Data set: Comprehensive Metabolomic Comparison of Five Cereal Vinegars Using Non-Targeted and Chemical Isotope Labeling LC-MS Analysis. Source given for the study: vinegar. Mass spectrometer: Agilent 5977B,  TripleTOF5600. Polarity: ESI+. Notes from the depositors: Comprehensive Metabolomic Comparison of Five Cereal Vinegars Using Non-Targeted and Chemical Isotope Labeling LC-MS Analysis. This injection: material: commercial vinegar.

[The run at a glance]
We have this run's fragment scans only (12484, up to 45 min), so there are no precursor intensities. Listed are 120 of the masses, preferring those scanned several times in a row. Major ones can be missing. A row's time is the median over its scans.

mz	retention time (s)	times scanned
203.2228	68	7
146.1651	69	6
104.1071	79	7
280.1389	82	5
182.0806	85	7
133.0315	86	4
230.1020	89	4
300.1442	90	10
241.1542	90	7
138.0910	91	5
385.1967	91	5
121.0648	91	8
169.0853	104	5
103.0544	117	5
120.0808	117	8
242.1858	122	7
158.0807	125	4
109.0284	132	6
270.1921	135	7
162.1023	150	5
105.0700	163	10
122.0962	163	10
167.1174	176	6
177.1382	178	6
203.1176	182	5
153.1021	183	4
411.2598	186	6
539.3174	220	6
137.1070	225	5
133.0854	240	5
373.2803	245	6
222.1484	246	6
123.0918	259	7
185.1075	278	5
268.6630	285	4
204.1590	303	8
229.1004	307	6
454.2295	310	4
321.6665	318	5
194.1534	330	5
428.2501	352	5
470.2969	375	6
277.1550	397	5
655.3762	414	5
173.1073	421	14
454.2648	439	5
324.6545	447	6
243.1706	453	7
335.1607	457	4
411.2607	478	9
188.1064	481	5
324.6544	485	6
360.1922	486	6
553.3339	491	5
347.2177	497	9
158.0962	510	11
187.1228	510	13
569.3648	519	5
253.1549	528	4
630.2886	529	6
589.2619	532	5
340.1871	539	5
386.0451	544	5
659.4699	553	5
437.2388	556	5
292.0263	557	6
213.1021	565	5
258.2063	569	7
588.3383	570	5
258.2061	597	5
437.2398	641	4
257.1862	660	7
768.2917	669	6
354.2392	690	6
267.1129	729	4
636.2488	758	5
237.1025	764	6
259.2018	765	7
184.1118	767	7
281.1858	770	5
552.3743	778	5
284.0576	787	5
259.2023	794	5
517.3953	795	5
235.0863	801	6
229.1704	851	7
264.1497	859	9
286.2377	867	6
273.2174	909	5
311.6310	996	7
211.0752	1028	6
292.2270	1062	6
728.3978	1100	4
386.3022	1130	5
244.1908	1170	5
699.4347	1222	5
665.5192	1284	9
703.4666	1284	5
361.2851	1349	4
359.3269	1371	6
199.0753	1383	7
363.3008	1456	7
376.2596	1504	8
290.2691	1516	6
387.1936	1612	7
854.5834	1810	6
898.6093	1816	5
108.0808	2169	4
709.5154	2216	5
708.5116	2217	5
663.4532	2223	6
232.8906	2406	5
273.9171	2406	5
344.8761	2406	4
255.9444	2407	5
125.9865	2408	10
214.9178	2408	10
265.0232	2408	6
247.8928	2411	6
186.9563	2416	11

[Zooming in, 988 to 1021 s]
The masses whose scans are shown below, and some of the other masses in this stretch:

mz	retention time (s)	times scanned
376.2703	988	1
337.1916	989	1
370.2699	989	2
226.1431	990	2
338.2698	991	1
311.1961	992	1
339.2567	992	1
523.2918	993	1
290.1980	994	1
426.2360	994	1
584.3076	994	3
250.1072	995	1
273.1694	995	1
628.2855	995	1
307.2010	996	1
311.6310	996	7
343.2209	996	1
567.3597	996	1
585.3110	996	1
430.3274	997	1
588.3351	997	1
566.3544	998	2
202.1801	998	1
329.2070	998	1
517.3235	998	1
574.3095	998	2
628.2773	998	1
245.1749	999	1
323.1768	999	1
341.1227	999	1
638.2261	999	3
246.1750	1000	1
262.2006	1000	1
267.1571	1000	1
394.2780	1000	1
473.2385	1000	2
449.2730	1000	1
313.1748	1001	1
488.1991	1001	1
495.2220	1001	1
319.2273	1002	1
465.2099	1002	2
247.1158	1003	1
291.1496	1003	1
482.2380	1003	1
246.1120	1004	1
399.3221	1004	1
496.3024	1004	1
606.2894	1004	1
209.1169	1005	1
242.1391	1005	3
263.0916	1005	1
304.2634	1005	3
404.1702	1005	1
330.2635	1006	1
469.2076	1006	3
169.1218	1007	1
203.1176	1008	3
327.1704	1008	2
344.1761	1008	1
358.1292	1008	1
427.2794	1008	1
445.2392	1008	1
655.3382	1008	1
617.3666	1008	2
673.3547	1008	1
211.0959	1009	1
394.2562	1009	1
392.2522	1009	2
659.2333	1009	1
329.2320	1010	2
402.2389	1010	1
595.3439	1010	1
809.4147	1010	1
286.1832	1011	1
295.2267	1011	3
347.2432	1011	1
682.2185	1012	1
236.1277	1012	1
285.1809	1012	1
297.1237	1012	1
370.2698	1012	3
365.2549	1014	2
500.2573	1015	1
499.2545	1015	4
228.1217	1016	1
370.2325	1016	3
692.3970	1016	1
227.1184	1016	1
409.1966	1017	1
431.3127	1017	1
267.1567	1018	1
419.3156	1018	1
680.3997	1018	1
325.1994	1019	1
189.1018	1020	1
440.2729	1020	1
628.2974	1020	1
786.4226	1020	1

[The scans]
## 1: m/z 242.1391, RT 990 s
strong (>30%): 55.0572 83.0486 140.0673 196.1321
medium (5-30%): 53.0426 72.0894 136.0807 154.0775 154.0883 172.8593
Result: Composition C12H20NO4+; not identified further. This scan alone may not settle the call. Much of the strong signal is not assigned to this ion.

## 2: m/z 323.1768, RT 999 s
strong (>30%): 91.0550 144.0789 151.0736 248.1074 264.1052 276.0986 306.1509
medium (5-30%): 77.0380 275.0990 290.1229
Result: Neutral losses: NH3 to 306.1509, C3H9N to 264.1052. Small ions: 91.0550 C7H7+. Often a marker: 91.0550 (benzyl or tropylium); isomers are possible.

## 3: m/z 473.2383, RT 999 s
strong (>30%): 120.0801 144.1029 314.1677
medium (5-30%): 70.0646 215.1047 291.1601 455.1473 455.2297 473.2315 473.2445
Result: Neutral losses: H2O to 455.2297. Small ions: 144.1029 C7H14NO2+, 70.0646 C4H8N+. Often a marker: 70.0646 (proline immonium); isomers are possible.

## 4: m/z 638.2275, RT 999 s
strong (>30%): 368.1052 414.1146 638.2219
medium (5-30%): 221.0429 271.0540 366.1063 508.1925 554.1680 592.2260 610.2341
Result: Neutral losses: CO to 610.2341, CH2O2 to 592.2260.

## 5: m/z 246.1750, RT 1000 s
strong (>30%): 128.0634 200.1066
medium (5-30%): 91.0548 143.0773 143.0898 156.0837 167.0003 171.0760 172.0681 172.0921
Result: Unassigned.

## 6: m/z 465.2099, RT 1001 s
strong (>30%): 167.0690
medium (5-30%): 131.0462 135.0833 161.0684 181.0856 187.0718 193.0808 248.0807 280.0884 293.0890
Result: Ion formula probably C24H33O9+. Another ion of the same compound would help confirm this.

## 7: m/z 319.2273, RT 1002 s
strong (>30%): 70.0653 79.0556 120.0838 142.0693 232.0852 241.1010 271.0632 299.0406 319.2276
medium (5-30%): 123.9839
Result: Small ions: 70.0653 C4H8N+. Often a marker: 70.0653 (proline immonium); isomers are possible.

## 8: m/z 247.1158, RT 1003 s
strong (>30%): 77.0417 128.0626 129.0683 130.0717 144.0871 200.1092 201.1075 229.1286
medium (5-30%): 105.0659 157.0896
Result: Composition C14H16NO3+; not identified further. What was isolated is the M+1 isotope of that ion.

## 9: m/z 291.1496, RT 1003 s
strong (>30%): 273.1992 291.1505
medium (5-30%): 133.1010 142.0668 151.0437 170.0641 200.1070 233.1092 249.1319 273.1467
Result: Small ions: 133.1010 C10H13+.

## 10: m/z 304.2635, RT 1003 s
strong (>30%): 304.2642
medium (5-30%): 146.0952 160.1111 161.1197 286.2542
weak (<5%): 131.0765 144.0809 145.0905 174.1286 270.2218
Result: C20H34NO+; most likely C20H33NO as [M+H]+. No structure assigned.
Peak formulas, by exact mass: 304.2642 C20H34NO+ (precursor); 286.2542 C20H32N+ (H2O lost); 270.2218 C19H28N+; 174.1286 C12H16N+ (C8H18O lost); 161.1197 C11H15N+•; 160.1111 C11H14N+ (C9H20O lost); 144.0809 C10H10N+

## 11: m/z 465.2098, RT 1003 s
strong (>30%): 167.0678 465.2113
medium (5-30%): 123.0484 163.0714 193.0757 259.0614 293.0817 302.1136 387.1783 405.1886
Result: Ion formula probably C24H33O9+. Another ion of the same compound would help confirm this.

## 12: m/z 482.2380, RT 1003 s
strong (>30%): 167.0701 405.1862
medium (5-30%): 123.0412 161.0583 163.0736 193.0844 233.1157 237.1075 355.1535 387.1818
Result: C24H36NO9+; most likely C24H32O9 as [M+NH4]+. No structure assigned.
Peak formulas, by exact mass: 387.1818 C22H27O6+; 355.1535 C21H23O5+; 233.1157 C14H17O3+; 167.0701 C9H11O3+
Ranked candidates for C24H32O9 [M+NH4]+: COc1cc(CC(CO)C(COC(C)=O)Cc2cc(OC)c(O)c(OC)c2)cc(OC)c1O (in silico) 0.17; something else 0.83

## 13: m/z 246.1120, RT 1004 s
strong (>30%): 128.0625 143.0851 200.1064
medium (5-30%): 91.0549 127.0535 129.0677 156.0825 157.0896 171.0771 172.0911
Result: Composition C14H16NO3+; not identified further.
Peak formulas, by exact mass: 200.1064 C13H14NO+ (CH2O2 lost); 157.0896 C11H11N+•; 143.0851 C11H11+ (C3H5NO3 lost); 128.0625 C10H8+•; 127.0535 C10H7+ (C4H9NO3 lost); 91.0549 C7H7+ (C7H9NO3 lost)

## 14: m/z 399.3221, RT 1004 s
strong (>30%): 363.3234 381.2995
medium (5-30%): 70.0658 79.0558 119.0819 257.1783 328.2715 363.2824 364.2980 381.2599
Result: Small ions: 70.0658 C4H8N+. Often a marker: 70.0658 (proline immonium); isomers are possible.

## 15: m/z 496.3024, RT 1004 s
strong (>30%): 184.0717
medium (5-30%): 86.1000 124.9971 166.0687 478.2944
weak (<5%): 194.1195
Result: Lipid PC 15:0 (C23H46NO8P, [M+H]+); chains and positions are not fixed.
Peak formulas, by exact mass: 478.2944 C23H45NO7P+ (H2O lost)

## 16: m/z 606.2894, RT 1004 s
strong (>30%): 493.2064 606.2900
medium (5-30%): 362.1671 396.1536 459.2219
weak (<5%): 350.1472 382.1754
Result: C30H41N5NaO7+; most likely C30H41N5O7 as [M+Na]+. No structure assigned.

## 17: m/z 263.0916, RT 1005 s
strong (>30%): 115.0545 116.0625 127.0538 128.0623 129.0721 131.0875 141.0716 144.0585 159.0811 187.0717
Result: Composition C14H15O5+; not identified further.
Peak formulas, by exact mass: 159.0811 C11H11O+ (C3H4O4 lost); 128.0623 C10H8+•; 127.0538 C10H7+ (C4H8O5 lost); 116.0625 C9H8+•; 115.0545 C9H7+ (C5H8O5 lost)

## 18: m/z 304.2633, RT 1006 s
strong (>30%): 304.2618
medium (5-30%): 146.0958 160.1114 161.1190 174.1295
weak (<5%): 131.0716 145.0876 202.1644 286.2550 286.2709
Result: Tentative formulas, best first: C20H34NO+ 0.92. Top candidate: [M+H]+ of C20H33NO. Under C20H34NO+: assigned ions: 286.2550 C20H32N+, 160.1114 C11H14N+, 146.0958 C10H12N+.

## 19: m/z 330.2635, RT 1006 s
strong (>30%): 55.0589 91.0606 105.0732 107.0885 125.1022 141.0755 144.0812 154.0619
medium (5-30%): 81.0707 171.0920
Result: Ion formula probably C18H36NO4+.

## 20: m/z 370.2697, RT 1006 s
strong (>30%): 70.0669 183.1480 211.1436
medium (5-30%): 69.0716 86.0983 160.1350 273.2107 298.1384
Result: C19H36N3O4+; most likely C19H35N3O4 as [M+H]+. No structure assigned. This scan alone may not settle the call.
Peak formulas, by exact mass: 273.2107 C18H27NO+•; 211.1436 C11H19N2O2+ (C8H17NO2 lost); 183.1480 C10H19N2O+ (C9H17NO3 lost)

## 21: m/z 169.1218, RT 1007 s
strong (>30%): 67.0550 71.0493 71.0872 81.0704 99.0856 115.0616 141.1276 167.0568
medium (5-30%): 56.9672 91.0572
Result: Composition C10H17O2+; not identified further.

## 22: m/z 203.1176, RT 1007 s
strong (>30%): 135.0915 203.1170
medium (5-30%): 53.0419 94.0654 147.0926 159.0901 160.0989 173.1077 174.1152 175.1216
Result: C12H15N2O+; most likely C12H14N2O as [M+H]+. No structure assigned.
Peak formulas, by exact mass: 203.1170 C12H15N2O+ (precursor); 174.1152 C11H14N2+•; 173.1077 C11H13N2+ (CH2O lost); 160.0989 C10H12N2+•; 147.0926 C9H11N2+ (C3H4O lost); 135.0915 C8H11N2+ (C4H4O lost); 94.0654 C6H8N+ (C6H7NO lost)
Ranked candidates for C12H14N2O [M+H]+: 2-(furan-2-ylmethyl)-3,5,6-trimethylpyrazine, Cc1nc(C)c(Cc2ccco2)nc1C 0.51; something else 0.49

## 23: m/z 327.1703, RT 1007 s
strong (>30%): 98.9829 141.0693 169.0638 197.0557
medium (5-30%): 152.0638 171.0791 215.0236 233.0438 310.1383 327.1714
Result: Composition C19H23N2O3+; not identified further. This scan alone may not settle the call.

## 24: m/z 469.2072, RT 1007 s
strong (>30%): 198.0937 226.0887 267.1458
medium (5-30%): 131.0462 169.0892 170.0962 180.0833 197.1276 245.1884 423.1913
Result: Small ions: 170.0962 C12H12N+.

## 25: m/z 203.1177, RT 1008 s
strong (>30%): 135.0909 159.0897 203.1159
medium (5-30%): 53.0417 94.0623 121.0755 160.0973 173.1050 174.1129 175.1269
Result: Unassigned.

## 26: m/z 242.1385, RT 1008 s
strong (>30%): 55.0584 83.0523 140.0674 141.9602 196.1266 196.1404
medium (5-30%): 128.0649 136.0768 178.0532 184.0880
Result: Composition C12H20NO4+; not identified further. This scan alone may not settle the call. Much of the strong signal is not assigned to this ion.

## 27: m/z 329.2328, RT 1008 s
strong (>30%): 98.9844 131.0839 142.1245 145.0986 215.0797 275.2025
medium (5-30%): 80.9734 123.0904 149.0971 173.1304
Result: Neutral losses: 3 H2O to 275.2025.

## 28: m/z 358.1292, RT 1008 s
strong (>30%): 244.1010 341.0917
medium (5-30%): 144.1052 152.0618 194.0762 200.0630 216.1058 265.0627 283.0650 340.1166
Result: Tentative formulas, best first: C14H25NNaO6S+ 0.10.

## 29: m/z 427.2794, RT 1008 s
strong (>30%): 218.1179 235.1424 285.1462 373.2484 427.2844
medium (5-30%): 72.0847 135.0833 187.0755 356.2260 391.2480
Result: Neutral losses: 3 H2O to 373.2484.

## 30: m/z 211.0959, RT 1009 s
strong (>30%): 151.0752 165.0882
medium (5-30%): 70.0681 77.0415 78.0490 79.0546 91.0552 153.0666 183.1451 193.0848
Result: Ion formula probably C11H15O4+. The call may need more than this one scan.

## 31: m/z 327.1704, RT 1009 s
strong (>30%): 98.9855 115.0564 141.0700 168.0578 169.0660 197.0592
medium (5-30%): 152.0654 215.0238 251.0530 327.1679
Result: C19H23N2O3+; most likely C19H22N2O3 as [M+H]+. No structure assigned.
Peak formulas, by exact mass: 327.1679 C19H23N2O3+ (precursor); 197.0592 C13H9O2+ (C6H14N2O lost); 169.0660 C12H9O+ (C7H14N2O2 lost); 168.0578 C12H8O+•; 141.0700 C11H9+ (C8H14N2O3 lost)

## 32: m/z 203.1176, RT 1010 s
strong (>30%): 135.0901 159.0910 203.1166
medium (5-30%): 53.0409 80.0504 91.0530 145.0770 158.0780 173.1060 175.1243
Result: Ion formula probably C12H15N2O+. The call may need more than this one scan.

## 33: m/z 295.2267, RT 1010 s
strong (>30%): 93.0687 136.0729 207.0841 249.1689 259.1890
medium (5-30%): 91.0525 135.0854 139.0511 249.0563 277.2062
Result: Ion formula probably C18H31O3+. Much of the strong signal is not assigned to this ion.

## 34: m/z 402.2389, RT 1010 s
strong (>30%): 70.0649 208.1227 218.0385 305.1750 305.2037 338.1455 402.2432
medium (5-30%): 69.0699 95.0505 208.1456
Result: Small ions: 70.0649 C4H8N+, 69.0699 C5H9+. Often a marker: 70.0649 (proline immonium); isomers are possible.

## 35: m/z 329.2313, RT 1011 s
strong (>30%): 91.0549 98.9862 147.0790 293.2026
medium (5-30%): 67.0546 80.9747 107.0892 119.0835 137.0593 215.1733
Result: Small ions: 91.0549 C7H7+, 67.0546 C5H7+. Often a marker: 91.0549 (benzyl or tropylium); isomers are possible.

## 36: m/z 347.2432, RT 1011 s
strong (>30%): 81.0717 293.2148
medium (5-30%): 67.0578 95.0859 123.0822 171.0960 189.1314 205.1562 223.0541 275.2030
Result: Ion formula probably C18H35O6+. Much of the strong signal is not assigned to this ion.

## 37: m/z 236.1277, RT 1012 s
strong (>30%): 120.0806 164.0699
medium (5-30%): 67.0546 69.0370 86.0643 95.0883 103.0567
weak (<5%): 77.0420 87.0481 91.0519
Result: C13H18NO3+; most likely C13H17NO3 as [M+H]+. No structure assigned.
Peak formulas, by exact mass: 164.0699 C9H10NO2+ (C4H8O lost); 120.0806 C8H10N+ (C5H8O3 lost); 67.0546 C5H7+ (C8H11NO3 lost)
Ranked candidates for C13H17NO3 [M+H]+: 2-(2-methylpropanoylamino)-3-phenylpropanoic acid, CC(C)C(=O)NC(Cc1ccccc1)C(=O)O 0.04; Phe-C4:0, CCCC(=O)NC(Cc1ccccc1)C(=O)O 0.04; ethyl 2-acetamido-3-phenylpropanoate, CCOC(=O)C(Cc1ccccc1)NC(C)=O 0.03; something else 0.89

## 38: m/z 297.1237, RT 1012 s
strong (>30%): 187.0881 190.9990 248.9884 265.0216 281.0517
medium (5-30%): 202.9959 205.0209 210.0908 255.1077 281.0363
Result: Unknown.

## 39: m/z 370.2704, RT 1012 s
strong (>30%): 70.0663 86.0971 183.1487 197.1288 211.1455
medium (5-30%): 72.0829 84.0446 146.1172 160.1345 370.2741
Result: C19H36N3O4+; most likely C19H35N3O4 as [M+H]+. No structure assigned.
Peak formulas, by exact mass: 370.2741 C19H36N3O4+ (precursor); 211.1455 C11H19N2O2+ (C8H17NO2 lost); 197.1288 C10H17N2O2+ (C9H19NO2 lost); 183.1487 C10H19N2O+ (C9H17NO3 lost); 160.1345 C8H18NO2+; 146.1172 C7H16NO2+; 86.0971 C5H12N+; 84.0446 C4H6NO+; 70.0663 C4H8N+

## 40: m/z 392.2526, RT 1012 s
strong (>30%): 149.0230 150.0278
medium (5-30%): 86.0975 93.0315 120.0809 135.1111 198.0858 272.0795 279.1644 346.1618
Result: Small ions: 120.0809 C8H10N+, 86.0975 C5H12N+. Often a marker: 120.0809 (phenylalanine immonium); isomers are possible.

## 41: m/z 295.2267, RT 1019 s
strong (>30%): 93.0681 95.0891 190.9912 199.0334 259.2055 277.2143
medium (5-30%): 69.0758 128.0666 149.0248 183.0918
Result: Composition C18H31O3+; not identified further.

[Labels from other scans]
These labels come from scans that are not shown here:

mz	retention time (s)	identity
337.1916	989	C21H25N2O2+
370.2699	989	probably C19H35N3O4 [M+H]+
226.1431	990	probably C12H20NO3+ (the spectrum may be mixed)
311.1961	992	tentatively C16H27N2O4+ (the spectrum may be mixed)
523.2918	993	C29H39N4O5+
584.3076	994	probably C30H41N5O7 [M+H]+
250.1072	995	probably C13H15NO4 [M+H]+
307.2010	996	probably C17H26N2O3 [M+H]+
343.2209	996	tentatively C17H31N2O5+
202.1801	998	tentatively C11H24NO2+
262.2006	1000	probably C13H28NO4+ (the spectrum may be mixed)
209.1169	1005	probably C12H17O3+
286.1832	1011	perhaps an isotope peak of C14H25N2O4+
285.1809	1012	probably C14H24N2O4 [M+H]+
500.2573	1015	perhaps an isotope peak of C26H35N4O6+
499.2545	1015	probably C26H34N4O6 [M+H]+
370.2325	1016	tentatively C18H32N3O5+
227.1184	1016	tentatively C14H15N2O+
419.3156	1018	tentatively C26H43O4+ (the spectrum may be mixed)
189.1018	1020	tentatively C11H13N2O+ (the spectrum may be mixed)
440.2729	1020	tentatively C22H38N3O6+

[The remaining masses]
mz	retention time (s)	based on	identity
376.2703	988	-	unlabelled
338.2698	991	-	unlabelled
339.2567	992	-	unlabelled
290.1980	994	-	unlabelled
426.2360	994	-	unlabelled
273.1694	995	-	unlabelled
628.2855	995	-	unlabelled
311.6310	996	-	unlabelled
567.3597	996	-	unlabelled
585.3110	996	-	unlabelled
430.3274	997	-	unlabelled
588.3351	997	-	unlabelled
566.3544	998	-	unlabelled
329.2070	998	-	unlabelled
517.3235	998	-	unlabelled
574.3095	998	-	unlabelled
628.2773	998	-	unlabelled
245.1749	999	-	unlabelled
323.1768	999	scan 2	unlabelled
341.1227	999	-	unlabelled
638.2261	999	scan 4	unlabelled
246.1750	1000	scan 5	unlabelled
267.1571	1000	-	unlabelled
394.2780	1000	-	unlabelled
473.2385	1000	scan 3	unlabelled
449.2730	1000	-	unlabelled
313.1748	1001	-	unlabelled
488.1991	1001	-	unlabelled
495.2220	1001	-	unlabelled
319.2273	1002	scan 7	unlabelled
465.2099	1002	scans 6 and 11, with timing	probably [M+H]+ of the molecule that gives 482.2380 (C24H32O9)
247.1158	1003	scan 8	perhaps an isotope peak of C14H16NO3+
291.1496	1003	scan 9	unlabelled
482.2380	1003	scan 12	probably C24H32O9 [M+NH4]+
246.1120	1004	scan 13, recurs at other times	C14H16NO3+ (perhaps background, or a peak's tail)
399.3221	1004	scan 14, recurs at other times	unlabelled (perhaps background, or a peak's tail)
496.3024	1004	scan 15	PC 15:0, C23H46NO8P [M+H]+
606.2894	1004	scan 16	probably C30H41N5O7 [M+Na]+
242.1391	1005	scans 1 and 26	probably C12H20NO4+ (the spectrum may be mixed)
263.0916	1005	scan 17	C14H15O5+
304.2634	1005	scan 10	probably C20H33NO [M+H]+
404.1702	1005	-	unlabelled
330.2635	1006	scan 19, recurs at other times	tentatively C18H36NO4+ (perhaps background, or a peak's tail)
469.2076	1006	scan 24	unlabelled
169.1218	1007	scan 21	probably C10H17O2+
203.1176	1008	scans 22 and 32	probably C12H14N2O [M+H]+
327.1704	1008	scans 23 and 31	probably C19H22N2O3 [M+H]+
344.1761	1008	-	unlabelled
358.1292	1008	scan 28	unlabelled
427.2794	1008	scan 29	unlabelled
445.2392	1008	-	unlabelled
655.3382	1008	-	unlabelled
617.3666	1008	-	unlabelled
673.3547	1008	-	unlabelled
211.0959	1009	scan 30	tentatively C11H15O4+
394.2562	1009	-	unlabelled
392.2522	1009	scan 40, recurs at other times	unlabelled (perhaps background, or a peak's tail)
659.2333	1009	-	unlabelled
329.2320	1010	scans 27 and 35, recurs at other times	unlabelled (perhaps background, or a peak's tail)
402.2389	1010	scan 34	unlabelled
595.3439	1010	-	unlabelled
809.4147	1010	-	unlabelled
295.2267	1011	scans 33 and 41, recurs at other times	tentatively C18H31O3+ (the spectrum may be mixed) (perhaps background, or a peak's tail)
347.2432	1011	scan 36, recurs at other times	tentatively C18H35O6+ (the spectrum may be mixed) (perhaps background, or a peak's tail)
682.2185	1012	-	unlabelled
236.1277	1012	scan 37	probably C13H17NO3 [M+H]+
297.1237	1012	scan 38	unlabelled
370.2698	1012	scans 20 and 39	probably C19H35N3O4 [M+H]+
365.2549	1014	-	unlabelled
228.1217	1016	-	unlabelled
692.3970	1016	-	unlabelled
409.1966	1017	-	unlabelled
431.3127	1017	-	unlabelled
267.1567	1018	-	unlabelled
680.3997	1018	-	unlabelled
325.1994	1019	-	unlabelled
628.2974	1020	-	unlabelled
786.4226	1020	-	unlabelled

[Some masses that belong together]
- At 1003 s, 2 masses probably come from one molecule, C24H32O9: 482.2380 [M+NH4]+ and 465.2099 [M+H]+.